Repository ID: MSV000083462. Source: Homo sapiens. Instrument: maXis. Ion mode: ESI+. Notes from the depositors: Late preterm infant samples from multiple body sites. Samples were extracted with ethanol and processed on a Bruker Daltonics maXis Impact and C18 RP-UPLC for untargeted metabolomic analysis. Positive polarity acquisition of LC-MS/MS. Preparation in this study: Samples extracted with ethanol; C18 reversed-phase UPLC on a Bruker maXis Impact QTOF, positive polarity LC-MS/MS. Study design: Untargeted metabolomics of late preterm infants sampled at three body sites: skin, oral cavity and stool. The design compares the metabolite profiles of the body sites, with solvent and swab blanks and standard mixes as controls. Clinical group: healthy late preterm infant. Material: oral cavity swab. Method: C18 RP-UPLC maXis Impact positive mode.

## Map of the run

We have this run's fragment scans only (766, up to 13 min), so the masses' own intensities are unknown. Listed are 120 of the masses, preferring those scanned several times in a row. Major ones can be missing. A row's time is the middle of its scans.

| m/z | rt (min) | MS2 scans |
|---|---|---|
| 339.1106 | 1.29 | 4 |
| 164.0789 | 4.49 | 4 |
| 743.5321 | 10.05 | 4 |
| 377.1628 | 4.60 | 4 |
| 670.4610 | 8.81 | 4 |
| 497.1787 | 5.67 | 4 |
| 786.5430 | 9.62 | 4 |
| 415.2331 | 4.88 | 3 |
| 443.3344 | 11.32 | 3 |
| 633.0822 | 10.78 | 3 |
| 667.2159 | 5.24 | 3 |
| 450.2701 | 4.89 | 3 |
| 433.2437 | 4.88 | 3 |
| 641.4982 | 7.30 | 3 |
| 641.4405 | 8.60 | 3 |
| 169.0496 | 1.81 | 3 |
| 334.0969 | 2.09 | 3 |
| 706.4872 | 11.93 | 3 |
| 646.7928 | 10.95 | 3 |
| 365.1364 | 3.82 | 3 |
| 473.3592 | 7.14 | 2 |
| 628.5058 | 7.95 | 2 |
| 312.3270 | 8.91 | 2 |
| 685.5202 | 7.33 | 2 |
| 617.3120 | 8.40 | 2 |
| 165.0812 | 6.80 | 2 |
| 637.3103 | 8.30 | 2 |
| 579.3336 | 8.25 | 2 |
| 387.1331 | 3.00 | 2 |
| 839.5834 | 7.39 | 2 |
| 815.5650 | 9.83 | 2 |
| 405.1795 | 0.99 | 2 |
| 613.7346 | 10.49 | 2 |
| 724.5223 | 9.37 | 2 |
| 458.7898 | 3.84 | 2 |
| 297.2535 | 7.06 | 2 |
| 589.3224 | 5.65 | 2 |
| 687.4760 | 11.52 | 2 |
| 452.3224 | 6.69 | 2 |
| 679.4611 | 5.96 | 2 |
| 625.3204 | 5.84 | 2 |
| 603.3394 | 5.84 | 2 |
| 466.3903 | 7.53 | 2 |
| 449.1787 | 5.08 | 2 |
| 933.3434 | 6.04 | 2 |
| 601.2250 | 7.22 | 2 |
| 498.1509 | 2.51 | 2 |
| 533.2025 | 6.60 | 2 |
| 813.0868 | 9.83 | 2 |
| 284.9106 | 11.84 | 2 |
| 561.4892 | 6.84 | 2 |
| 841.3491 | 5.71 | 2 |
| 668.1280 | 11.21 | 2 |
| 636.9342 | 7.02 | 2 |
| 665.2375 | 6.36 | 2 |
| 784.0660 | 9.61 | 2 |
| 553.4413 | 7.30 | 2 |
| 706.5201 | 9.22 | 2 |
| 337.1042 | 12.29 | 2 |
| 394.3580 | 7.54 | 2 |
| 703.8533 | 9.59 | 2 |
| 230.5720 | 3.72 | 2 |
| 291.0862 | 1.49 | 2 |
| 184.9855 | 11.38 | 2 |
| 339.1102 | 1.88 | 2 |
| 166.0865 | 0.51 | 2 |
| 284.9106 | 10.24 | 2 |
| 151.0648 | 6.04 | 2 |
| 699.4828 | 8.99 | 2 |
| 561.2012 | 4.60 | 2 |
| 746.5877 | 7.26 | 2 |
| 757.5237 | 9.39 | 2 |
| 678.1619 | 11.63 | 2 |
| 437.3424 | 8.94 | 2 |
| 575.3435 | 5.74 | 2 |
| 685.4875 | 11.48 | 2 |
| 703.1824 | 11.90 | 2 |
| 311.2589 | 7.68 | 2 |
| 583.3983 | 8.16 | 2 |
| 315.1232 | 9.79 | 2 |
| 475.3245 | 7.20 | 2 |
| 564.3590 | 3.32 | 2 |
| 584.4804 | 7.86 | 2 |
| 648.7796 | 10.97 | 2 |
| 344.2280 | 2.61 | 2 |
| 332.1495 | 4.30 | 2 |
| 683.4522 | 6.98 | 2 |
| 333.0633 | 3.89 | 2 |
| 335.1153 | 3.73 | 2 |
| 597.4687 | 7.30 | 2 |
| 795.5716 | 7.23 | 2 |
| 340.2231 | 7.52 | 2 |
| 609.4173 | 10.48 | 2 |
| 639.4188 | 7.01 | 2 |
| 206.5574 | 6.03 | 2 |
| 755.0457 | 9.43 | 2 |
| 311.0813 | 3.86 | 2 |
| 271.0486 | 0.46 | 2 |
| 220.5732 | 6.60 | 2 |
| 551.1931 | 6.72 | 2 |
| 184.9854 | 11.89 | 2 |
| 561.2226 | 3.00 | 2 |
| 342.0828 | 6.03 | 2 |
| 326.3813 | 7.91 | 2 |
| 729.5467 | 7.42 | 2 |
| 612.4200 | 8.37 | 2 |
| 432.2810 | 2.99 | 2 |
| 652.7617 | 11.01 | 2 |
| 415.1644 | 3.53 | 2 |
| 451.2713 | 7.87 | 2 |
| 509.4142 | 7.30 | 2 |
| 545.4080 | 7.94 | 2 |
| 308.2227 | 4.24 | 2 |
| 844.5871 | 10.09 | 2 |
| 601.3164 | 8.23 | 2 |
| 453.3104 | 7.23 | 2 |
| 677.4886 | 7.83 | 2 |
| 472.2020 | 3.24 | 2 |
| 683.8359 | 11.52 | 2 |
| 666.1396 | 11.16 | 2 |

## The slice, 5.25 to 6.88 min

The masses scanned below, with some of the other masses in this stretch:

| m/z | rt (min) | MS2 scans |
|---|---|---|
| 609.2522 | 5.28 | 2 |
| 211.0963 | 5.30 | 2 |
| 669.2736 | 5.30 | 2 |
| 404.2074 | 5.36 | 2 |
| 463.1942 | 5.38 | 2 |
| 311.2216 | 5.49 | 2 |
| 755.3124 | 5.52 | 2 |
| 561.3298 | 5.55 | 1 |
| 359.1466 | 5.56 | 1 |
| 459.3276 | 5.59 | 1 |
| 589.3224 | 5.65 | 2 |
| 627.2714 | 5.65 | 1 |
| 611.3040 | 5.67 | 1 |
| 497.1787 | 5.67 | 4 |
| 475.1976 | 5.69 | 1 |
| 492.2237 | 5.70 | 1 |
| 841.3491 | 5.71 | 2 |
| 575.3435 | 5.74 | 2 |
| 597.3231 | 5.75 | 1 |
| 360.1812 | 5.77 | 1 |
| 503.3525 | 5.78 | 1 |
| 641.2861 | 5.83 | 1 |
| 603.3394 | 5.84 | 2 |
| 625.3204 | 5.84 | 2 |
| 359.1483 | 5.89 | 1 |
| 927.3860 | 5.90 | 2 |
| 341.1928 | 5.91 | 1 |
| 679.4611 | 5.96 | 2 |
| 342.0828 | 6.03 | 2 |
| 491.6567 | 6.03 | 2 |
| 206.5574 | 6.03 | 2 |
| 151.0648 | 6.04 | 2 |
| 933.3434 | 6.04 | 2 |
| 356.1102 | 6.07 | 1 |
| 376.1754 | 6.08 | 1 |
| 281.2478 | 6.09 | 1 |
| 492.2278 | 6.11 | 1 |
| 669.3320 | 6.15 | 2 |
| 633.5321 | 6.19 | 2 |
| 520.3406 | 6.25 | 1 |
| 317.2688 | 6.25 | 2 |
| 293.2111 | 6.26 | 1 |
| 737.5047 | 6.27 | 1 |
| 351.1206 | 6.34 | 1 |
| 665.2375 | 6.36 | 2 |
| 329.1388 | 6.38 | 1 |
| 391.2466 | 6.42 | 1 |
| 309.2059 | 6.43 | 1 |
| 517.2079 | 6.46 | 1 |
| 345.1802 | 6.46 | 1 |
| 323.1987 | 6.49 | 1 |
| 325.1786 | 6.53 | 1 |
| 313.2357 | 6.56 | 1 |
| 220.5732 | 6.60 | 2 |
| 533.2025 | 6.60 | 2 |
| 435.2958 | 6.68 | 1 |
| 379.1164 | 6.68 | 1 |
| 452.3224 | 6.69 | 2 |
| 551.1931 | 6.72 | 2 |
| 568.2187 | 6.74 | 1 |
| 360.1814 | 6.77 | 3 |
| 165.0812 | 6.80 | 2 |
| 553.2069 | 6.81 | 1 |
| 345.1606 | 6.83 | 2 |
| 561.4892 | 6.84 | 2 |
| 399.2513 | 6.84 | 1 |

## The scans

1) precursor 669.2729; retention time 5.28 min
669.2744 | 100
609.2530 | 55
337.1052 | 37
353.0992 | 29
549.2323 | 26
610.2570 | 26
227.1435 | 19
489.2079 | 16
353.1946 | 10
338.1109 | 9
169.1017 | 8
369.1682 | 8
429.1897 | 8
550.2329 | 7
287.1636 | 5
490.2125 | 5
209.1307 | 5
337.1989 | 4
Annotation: Neutral losses: C2H4O2 to 609.2530, C6H12O6 to 489.2079. Fragments: 489.2079 C24H34NaO9+, 429.1897 C22H30NaO7+, 369.1682 C20H26NaO5+, 337.1989 C17H30NaO5+, 227.1435 C16H19O+, 169.1017 C13H13+. Tentative composition C30H46NaO15+. Confidence 0.69.

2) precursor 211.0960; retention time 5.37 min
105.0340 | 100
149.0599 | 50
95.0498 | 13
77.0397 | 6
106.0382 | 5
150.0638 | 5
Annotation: Assigned ions: 149.0599 C9H9O2+, 105.0340 C7H5O+, 95.0498 C6H7O+. Likely 2-(2-Hydroxyethoxy)ethyl benzoate, O=C(OCCOCCO)c1ccccc1 (C11H14O4, [M+H]+). Confidence 0.75. Likely class: Benzene and substituted derivatives.
Ranked candidates for C11H14O4 [M+H]+:
  2-(2-Hydroxyethoxy)ethyl benzoate, O=C(OCCOCCO)c1ccccc1, p=0.75
  none of these, p=0.25

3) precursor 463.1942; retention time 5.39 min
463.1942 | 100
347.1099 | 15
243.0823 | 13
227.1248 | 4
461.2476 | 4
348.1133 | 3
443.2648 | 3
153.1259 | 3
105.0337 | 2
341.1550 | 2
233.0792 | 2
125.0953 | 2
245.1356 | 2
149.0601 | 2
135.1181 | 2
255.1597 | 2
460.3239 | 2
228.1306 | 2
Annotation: Tentative composition C22H32NaO9+. A better scan would help confirm this. Confidence 0.79.

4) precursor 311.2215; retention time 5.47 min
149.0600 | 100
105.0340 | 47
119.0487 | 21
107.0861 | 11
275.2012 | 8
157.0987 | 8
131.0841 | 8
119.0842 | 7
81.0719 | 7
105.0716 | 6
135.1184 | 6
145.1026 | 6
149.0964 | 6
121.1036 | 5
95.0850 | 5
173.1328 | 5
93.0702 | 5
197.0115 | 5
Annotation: Likely formula C18H30O4 ([M+H]+, ion C18H31O4+). A better scan would help confirm this. Confidence 0.70.
Ranked candidates for C18H30O4 [M+H]+:
  Sterebin A, CC(=O)C=CC1C(C)(O)C(O)C(O)C2C(C)(C)CCCC21C, p=0.24
  none of these, p=0.76

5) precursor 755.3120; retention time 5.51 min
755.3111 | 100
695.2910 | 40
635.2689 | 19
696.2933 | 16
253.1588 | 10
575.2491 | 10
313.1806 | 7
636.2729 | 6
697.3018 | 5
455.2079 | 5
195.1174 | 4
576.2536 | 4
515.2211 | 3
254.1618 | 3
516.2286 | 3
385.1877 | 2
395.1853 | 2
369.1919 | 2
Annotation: Neutral losses: C2H4O2 to 695.2910, C6H12O6 to 575.2491. Fragments: 697.3018 C32H50NaO15+, 575.2491 C28H40NaO11+, 455.2079 C17H36NaO12+, 313.1806 C20H25O3+, 253.1588 C18H21O+, 195.1174 C15H15+. Tentative composition C34H52NaO17+. Confidence 0.67.

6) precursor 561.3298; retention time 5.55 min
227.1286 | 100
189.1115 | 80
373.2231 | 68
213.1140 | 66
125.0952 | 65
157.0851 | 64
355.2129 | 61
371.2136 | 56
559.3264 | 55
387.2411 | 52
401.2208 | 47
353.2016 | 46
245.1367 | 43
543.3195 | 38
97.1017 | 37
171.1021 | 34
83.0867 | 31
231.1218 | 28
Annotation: Neutral losses: H2O to 543.3195. Tentative composition C28H49O11+. A better scan would help confirm this.

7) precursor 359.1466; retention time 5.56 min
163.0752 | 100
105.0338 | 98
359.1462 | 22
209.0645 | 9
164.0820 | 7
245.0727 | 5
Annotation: Assigned product ions: 163.0752 C10H11O2+, 105.0338 C7H5O+. Tentative composition C18H24NaO6+. Confidence 0.66.

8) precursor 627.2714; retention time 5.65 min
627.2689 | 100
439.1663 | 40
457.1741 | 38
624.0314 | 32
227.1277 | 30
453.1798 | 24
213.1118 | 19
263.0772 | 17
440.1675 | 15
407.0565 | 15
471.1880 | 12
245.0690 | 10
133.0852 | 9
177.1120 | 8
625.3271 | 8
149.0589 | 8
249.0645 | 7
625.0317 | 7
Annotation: Tentative composition C36H39N2O8+. Another ion of the same compound would help confirm this. Confidence 0.52.

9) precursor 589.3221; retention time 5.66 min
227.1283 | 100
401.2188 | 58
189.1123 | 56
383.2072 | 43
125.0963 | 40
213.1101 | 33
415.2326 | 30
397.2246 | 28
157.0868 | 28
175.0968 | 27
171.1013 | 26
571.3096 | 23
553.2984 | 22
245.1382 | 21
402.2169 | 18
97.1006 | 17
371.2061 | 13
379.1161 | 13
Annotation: Neutral losses: H2O to 571.3096. Fragment formulas: 401.2188 C20H33O8+, 227.1283 C12H19O4+, 189.1123 C9H17O4+. Tentative composition C29H49O12+.

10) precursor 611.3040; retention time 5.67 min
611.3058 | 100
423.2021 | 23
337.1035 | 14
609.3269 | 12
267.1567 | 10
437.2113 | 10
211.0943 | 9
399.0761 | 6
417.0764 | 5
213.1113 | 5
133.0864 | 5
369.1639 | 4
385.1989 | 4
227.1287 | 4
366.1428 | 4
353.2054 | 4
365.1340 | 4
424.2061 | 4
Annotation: The ion is C29H48NaO12+. A better scan would help confirm this.

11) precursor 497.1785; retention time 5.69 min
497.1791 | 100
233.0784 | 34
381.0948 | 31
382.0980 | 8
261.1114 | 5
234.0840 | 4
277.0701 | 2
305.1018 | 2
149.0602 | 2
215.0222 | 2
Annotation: Peaks explained: 381.0948 C19H18NaO7+, 305.1018 C16H17O6+, 233.0784 C11H14NaO4+, 149.0602 C9H9O2+. Likely formula C25H30O9 ([M+Na]+, ion C25H30NaO9+). Confidence 0.92. Likely class: Benzene and substituted derivatives.

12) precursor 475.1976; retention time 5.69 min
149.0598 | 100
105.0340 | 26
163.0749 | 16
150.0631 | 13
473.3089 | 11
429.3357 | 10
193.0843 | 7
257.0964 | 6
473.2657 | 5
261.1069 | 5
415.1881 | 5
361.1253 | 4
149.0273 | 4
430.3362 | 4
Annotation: Elutes with scan 11, and together they fit one molecule, C25H30O9, as [M+Na]+ there and [M+H]+ here. That would make the ion C25H31O9+.
Ranked candidates for C25H30O9 [M+H]+:
  O=C(OCCOCCOCCOCCOCCOC(=O)c1ccccc1)C(=O)c1ccccc1, p=0.49
  none of these, p=0.51

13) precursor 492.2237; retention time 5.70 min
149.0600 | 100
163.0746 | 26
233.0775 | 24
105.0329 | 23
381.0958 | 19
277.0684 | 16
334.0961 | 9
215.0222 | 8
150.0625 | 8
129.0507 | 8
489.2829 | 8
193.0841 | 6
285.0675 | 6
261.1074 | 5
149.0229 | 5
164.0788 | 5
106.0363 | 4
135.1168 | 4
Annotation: Appears at about the same time as scan 11, and together they fit one molecule, C25H30O9, as [M+Na]+ there and [M+NH4]+ here. So this ion is probably C25H34NO9+.

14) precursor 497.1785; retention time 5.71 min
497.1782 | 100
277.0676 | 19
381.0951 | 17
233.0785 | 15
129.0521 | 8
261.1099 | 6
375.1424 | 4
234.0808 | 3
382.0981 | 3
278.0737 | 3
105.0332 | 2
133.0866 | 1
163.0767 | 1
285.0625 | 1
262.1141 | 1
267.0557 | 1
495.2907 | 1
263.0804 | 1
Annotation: Assigned product ions: 381.0951 C19H18NaO7+, 277.0676 C12H14NaO6+, 233.0785 C11H14NaO4+, 129.0521 C4H10NaO3+. Likely formula C25H30O9 ([M+Na]+, ion C25H30NaO9+). Confidence 0.89. Likely class: Benzene and substituted derivatives.

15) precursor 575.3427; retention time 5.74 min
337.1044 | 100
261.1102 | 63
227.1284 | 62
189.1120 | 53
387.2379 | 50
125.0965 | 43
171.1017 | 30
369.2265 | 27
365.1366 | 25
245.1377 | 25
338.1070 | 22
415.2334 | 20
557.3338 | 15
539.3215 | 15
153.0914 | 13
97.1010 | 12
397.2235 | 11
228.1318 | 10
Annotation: Neutral losses: H2O to 557.3338, 2 H2O to 539.3215. Assigned ions: 387.2379 C20H35O7+, 227.1284 C12H19O4+, 189.1120 C9H17O4+, 125.0965 C8H13O+. Tentative composition C29H51O11+. Confidence 0.69.

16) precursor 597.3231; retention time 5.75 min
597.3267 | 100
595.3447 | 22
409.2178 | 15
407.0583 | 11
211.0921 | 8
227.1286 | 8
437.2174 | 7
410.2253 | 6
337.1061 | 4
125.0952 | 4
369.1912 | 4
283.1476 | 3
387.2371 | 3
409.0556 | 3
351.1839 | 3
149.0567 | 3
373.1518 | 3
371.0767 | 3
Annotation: Tentative composition C29H50NaO11+. Another ion of the same compound would help confirm this.

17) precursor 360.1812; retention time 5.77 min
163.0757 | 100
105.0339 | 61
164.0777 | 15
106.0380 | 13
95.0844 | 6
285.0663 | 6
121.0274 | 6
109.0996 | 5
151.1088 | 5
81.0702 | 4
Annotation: Assigned product ions: 163.0757 C10H11O2+, 105.0339 C7H5O+, 81.0702 C6H9+. Tentatively Di(propylene glycol) dibenzoate, CC(COCC(C)OC(=O)c1ccccc1)OC(=O)c1ccccc1 (C20H22O5, [M+NH4]+). Confidence 0.62. Likely class: Benzene and substituted derivatives.
Ranked candidates for C20H22O5 [M+NH4]+:
  Di(propylene glycol) dibenzoate, CC(COCC(C)OC(=O)c1ccccc1)OC(=O)c1ccccc1, p=0.62
  2-(2-benzoyloxypropoxy)propyl benzoate, CC(COC(=O)c1ccccc1)OCC(C)OC(=O)c1ccccc1, p=0.14
  2-(1-benzoyloxypropan-2-yloxy)propyl benzoate, CC(COC(=O)c1ccccc1)OC(C)COC(=O)c1ccccc1, p=0.06
  3-(3-benzoyloxypropoxy)propyl benzoate, O=C(OCCCOCCCOC(=O)c1ccccc1)c1ccccc1, p=0.04
  none of these, p=0.14

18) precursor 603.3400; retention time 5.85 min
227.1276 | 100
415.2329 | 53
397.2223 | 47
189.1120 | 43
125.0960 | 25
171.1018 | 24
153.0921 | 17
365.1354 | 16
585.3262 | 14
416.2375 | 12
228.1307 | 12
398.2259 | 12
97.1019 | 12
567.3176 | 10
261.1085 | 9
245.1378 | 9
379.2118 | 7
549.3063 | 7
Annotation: Peaks explained: 415.2329 C21H35O8+, 397.2223 C21H33O7+, 227.1276 C12H19O4+. Tentative composition C30H51O12+.

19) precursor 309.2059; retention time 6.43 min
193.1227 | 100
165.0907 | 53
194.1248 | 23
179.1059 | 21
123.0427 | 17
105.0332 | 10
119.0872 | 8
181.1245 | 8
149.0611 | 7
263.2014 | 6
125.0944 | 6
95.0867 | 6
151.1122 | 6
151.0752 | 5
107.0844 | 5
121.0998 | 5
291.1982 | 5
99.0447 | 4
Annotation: Tentative composition C18H29O4+. Another ion of the same compound would help confirm this. Confidence 0.82.

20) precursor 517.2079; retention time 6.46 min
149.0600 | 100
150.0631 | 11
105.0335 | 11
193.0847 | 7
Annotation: Assigned ions: 149.0600 C9H9O2+, 105.0335 C7H5O+. Tentative composition C27H33O10+. Confidence 0.90. Likely class: Benzene and substituted derivatives.

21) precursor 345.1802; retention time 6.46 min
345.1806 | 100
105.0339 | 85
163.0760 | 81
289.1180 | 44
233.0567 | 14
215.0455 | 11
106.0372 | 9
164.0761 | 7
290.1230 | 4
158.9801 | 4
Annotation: Neutral losses: C4H8 to 289.1180. Likely formula C15H31O5P ([M+Na]+, ion C15H31NaO5P+). Confidence 0.73. Likely class: Organic phosphonic acids and derivatives. A better scan would help confirm this.
Ranked candidates for C15H31O5P [M+Na]+:
  butyl 3-dibutoxyphosphorylpropanoate, CCCCOC(=O)CCP(=O)(OCCCC)OCCCC, p=0.33
  butyl 2-dibutoxyphosphorylpropanoate, CCCCOC(=O)C(C)P(=O)(OCCCC)OCCCC, p=0.05
  none of these, p=0.62

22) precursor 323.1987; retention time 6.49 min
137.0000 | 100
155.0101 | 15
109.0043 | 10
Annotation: Appears at about the same time as scan 21, and the two masses fit one molecule, C15H31O5P, as [M+Na]+ there and [M+H]+ here. Fragments: 155.0101 C3H8O5P+, 137.0000 C3H6O4P+. Likely butyl 3-dibutoxyphosphorylpropanoate, CCCCOC(=O)CCP(=O)(OCCCC)OCCCC (C15H31O5P, [M+H]+). Confidence 0.72. Likely class: Organic phosphonic acids and derivatives.
Ranked candidates for C15H31O5P [M+H]+:
  butyl 3-dibutoxyphosphorylpropanoate, CCCCOC(=O)CCP(=O)(OCCCC)OCCCC, p=0.72
  none of these, p=0.28

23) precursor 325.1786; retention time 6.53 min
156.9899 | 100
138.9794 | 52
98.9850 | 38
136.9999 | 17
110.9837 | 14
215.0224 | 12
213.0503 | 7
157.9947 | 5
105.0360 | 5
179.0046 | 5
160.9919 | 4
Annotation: Assigned product ions: 156.9899 C2H6O6P+, 138.9794 C2H4O5P+, 98.9850 H4O4P+. Likely formula C14H29O6P ([M+H]+, ion C14H30O6P+). Confidence 0.76.
Ranked candidates for C14H29O6P [M+H]+:
  CCCCOC(=O)COP(=O)(OCCCC)OCCCC (in silico), p=0.10
  none of these, p=0.90

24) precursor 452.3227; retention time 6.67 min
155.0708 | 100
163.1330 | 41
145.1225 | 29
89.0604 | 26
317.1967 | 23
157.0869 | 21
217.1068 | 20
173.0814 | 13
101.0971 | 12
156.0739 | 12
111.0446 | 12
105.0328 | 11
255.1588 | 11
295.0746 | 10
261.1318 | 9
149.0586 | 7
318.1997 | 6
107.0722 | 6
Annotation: Fragments: 163.1330 C8H19O3+, 155.0708 C8H11O3+, 145.1225 C8H17O2+. Tentatively Bis[2-(2-butoxyethoxy)ethyl] hexandioate, CCCCOCCOCCOC(=O)CCCCC(=O)OCCOCCOCCCC (C22H42O8, [M+NH4]+). Confidence 0.67.
Ranked candidates for C22H42O8 [M+NH4]+:
  Bis[2-(2-butoxyethoxy)ethyl] hexandioate, CCCCOCCOCCOC(=O)CCCCC(=O)OCCOCCOCCCC, p=0.67
  bis[2-[2-(2-methylpropoxy)ethoxy]ethyl] hexanedioate, CC(C)COCCOCCOC(=O)CCCCC(=O)OCCOCCOCC(C)C, p=0.05
  none of these, p=0.28

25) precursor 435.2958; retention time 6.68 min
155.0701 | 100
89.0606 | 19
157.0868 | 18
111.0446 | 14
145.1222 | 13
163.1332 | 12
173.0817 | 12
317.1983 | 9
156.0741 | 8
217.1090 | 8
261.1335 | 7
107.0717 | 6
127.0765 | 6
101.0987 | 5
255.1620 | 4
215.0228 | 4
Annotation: Appears at about the same time as scan 24, and together they fit one molecule, C22H42O8, as [M+NH4]+ there and [M+H]+ here. Peaks explained: 157.0868 C8H13O3+, 155.0701 C8H11O3+, 111.0446 C6H7O2+, 89.0606 C4H9O2+. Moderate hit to Bis[2-(2-butoxyethoxy)ethyl] hexandioate, O(CCOCCOCCCC)C(=O)CCCCC(=O)OCCOCCOCCCC; C22H42O8 as [M+H]+. The formula is firmer than the structure.

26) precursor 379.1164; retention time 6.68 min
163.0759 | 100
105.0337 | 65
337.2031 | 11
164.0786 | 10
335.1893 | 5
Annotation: Likely formula C20H20O6 ([M+Na]+, ion C20H20NaO6+). A better scan would help confirm this. Confidence 0.71.

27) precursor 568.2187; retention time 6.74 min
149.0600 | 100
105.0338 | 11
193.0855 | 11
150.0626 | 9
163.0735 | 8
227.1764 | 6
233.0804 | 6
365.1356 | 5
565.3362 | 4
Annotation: Likely formula C30H30O10 ([M+NH4]+, ion C30H34NO10+). Confidence 0.92. Likely class: Benzene and substituted derivatives. A better scan would help confirm this.
Ranked candidates for C30H30O10 [M+NH4]+:
  O=C(OCCOCCOC(=O)c1ccccc1C(=O)OCCOCCOC(=O)c1ccccc1)c1ccccc1 (in silico), p=0.14
  O=C(OCCOCCOC(=O)c1ccc(C(=O)OCCOCCOC(=O)c2ccccc2)cc1)c1ccccc1 (in silico), p=0.05
  none of these, p=0.81

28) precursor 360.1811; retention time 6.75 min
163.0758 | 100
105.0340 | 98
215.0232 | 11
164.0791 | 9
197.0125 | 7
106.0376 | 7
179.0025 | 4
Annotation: Assigned product ions: 163.0758 C10H11O2+, 105.0340 C7H5O+. Tentatively Di(propylene glycol) dibenzoate, CC(COCC(C)OC(=O)c1ccccc1)OC(=O)c1ccccc1 (C20H22O5, [M+NH4]+). Confidence 0.62. Likely class: Benzene and substituted derivatives.
Ranked candidates for C20H22O5 [M+NH4]+:
  Di(propylene glycol) dibenzoate, CC(COCC(C)OC(=O)c1ccccc1)OC(=O)c1ccccc1, p=0.62
  2-(2-benzoyloxypropoxy)propyl benzoate, CC(COC(=O)c1ccccc1)OCC(C)OC(=O)c1ccccc1, p=0.14
  2-(1-benzoyloxypropan-2-yloxy)propyl benzoate, CC(COC(=O)c1ccccc1)OC(C)COC(=O)c1ccccc1, p=0.06
  3-(3-benzoyloxypropoxy)propyl benzoate, O=C(OCCCOCCCOC(=O)c1ccccc1)c1ccccc1, p=0.04
  none of these, p=0.14

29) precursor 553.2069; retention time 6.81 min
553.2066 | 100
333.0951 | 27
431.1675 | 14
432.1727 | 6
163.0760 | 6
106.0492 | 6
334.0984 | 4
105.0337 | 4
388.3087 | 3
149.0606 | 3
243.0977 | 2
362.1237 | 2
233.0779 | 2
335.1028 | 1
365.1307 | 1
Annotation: Fragments: 431.1675 C21H28NaO8+, 333.0951 C15H18NaO7+, 233.0779 C11H14NaO4+, 163.0760 C10H11O2+, 149.0606 C9H9O2+, 105.0337 C7H5O+. Likely formula C28H34O10 ([M+Na]+, ion C28H34NaO10+). Confidence 0.73.
Ranked candidates for C28H34O10 [M+Na]+:
  bis[2-(2-benzoyloxyethoxy)ethyl] hexanedioate, O=C(CCCCC(=O)OCCOCCOC(=O)c1ccccc1)OCCOCCOC(=O)c1ccccc1, p=0.07
  O=C(CCC(=O)OCCOCCOC(=O)c1ccccc1)OCCCOCCCOC(=O)c1ccccc1 (in silico), p=0.04
  none of these, p=0.89

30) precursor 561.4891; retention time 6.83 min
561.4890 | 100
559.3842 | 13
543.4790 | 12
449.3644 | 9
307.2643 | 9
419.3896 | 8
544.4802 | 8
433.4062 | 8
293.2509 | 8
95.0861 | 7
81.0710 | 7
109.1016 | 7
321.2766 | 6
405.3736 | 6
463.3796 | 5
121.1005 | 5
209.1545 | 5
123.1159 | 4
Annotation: Neutral losses: H2O to 543.4790. Fragments: 543.4790 C36H63O3+, 449.3644 C28H49O4+, 307.2643 C20H35O2+. The ion is C36H65O4+. Confidence 1.00. Likely class: Fatty Acyls.

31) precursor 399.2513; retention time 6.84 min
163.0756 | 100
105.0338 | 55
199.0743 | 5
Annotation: Tentatively Tri(butoxyethyl)phosphate, CCCCOCCOP(=O)(OCCOCCCC)OCCOCCCC (C18H39O7P, [M+H]+). Confidence 0.70. Likely class: Organic phosphoric acids and derivatives. A better scan would help confirm this.
Ranked candidates for C18H39O7P [M+H]+:
  Tri(butoxyethyl)phosphate, CCCCOCCOP(=O)(OCCOCCCC)OCCOCCCC, p=0.75
  tris[1-(2-methylpropoxy)ethyl] phosphate, CC(C)COC(C)OP(=O)(OC(C)OCC(C)C)OC(C)OCC(C)C, p=0.03
  tris[2-(2-methylpropoxy)ethyl] phosphate, CC(C)COCCOP(=O)(OCCOCC(C)C)OCCOCC(C)C, p=0.03
  none of these, p=0.19

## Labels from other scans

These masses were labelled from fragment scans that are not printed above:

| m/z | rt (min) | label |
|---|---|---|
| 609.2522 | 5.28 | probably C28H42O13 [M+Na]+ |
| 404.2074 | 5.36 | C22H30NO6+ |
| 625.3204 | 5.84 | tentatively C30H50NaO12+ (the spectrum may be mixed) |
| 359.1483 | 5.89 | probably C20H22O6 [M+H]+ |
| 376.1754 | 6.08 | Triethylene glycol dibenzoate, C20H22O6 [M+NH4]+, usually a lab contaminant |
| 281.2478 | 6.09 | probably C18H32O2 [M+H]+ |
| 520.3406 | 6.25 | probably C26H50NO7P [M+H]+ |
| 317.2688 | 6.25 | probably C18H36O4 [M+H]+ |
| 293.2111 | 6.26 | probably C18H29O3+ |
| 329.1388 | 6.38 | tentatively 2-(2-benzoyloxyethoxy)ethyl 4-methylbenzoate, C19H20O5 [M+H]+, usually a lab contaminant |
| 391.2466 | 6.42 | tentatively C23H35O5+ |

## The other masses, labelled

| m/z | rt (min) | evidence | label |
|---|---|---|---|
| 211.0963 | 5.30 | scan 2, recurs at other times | likely 2-(2-Hydroxyethoxy)ethyl benzoate, C11H14O4 [M+H]+, usually a lab contaminant (perhaps background, or a peak's tail) |
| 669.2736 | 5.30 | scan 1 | tentatively C30H46NaO15+ |
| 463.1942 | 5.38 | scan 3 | tentatively C22H32NaO9+ |
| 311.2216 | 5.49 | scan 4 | probably C18H30O4 [M+H]+ |
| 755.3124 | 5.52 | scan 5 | tentatively C34H52NaO17+ |
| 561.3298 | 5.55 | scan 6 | tentatively C28H49O11+ |
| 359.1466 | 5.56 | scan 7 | tentatively C18H24NaO6+ |
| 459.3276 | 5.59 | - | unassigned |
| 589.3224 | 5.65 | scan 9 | tentatively C29H49O12+ |
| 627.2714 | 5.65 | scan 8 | tentatively C36H39N2O8+ |
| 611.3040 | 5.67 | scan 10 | probably C29H48NaO12+ |
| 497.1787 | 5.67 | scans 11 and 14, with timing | probably [M+Na]+ of the molecule that gives 492.2237 (C25H30O9) |
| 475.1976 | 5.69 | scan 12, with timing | probably [M+H]+ of the molecule that gives 492.2237 (C25H30O9) |
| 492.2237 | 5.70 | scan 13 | probably C25H30O9 [M+NH4]+ |
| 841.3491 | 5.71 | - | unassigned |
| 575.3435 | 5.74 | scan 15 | tentatively C29H51O11+ |
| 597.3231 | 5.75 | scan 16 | tentatively C29H50NaO11+ |
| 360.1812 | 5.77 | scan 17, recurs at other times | tentatively Di(propylene glycol) dibenzoate, C20H22O5 [M+NH4]+, usually a lab contaminant (perhaps background, or a peak's tail) |
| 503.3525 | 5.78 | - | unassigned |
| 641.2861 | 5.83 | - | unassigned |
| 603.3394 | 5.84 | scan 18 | tentatively C30H51O12+ |
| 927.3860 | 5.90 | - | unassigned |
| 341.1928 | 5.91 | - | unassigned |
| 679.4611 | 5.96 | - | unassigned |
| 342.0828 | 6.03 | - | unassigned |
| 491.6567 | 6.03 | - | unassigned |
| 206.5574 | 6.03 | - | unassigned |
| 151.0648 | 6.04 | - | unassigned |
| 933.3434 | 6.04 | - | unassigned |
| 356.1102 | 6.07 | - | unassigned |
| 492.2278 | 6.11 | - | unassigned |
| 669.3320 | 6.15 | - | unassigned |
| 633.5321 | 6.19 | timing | probably [2M+H]+ of the molecule that gives 317.2688 (C18H36O4) |
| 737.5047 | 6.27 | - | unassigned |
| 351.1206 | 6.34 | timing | probably [M+Na]+ of the molecule that gives 329.1388 (tentatively 2-(2-benzoyloxyethoxy)ethyl 4-methylbenzoate), usually a lab contaminant |
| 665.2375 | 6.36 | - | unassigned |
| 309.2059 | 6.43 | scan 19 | tentatively C18H29O4+ |
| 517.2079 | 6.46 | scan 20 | tentatively C27H33O10+ |
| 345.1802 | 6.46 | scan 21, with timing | probably [M+Na]+ of the molecule that gives 323.1987 (likely butyl 3-dibutoxyphosphorylpropanoate), usually a lab contaminant |
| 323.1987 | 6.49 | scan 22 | likely butyl 3-dibutoxyphosphorylpropanoate, C15H31O5P [M+H]+, usually a lab contaminant |
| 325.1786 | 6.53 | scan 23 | probably C14H29O6P [M+H]+ |
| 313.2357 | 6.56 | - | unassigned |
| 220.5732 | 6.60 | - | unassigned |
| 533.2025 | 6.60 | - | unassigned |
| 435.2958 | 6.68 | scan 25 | tentatively Bis[2-(2-butoxyethoxy)ethyl] hexandioate or an isomer, C22H42O8 [M+H]+, usually a lab contaminant |
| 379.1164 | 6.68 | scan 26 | probably C20H20O6 [M+Na]+ |
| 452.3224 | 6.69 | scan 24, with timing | probably [M+NH4]+ of the molecule that gives 435.2958 (tentatively Bis[2-(2-butoxyethoxy)ethyl] hexandioate or an isomer), usually a lab contaminant |
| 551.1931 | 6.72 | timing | probably [M+H]+ of the molecule that gives 568.2187 (C30H30O10) |
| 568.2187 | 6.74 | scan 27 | probably C30H30O10 [M+NH4]+ |
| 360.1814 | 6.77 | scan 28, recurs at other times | tentatively Di(propylene glycol) dibenzoate, C20H22O5 [M+NH4]+, usually a lab contaminant (perhaps background, or a peak's tail) |
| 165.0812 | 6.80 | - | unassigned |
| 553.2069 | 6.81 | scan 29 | probably C28H34O10 [M+Na]+ |
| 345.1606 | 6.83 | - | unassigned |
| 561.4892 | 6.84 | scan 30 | C36H65O4+ |
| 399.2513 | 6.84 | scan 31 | tentatively Tri(butoxyethyl)phosphate, C18H39O7P [M+H]+, usually a lab contaminant |

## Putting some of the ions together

- At 5.70 min, 3 masses probably come from one molecule, C25H30O9: 492.2237 [M+NH4]+, 475.1976 [M+H]+ and 497.1787 [M+Na]+.
- At 6.25 min, 2 masses probably come from one molecule, C18H36O4: 317.2688 [M+H]+ and 633.5321 [2M+H]+.
- At 6.38 min, 2 masses probably come from one molecule, tentatively 2-(2-benzoyloxyethoxy)ethyl 4-methylbenzoate (C19H20O5), usually a lab contaminant: 329.1388 [M+H]+ and 351.1206 [M+Na]+.
- At 6.49 min, 2 masses probably come from one molecule, likely butyl 3-dibutoxyphosphorylpropanoate (C15H31O5P), usually a lab contaminant: 323.1987 [M+H]+ and 345.1802 [M+Na]+.
- At 6.68 min, 2 masses probably come from one molecule, tentatively Bis[2-(2-butoxyethoxy)ethyl] hexandioate or an isomer (C22H42O8), usually a lab contaminant: 435.2958 [M+H]+ and 452.3224 [M+NH4]+.
- At 6.74 min, 2 masses probably come from one molecule, C30H30O10: 568.2187 [M+NH4]+ and 551.1931 [M+H]+.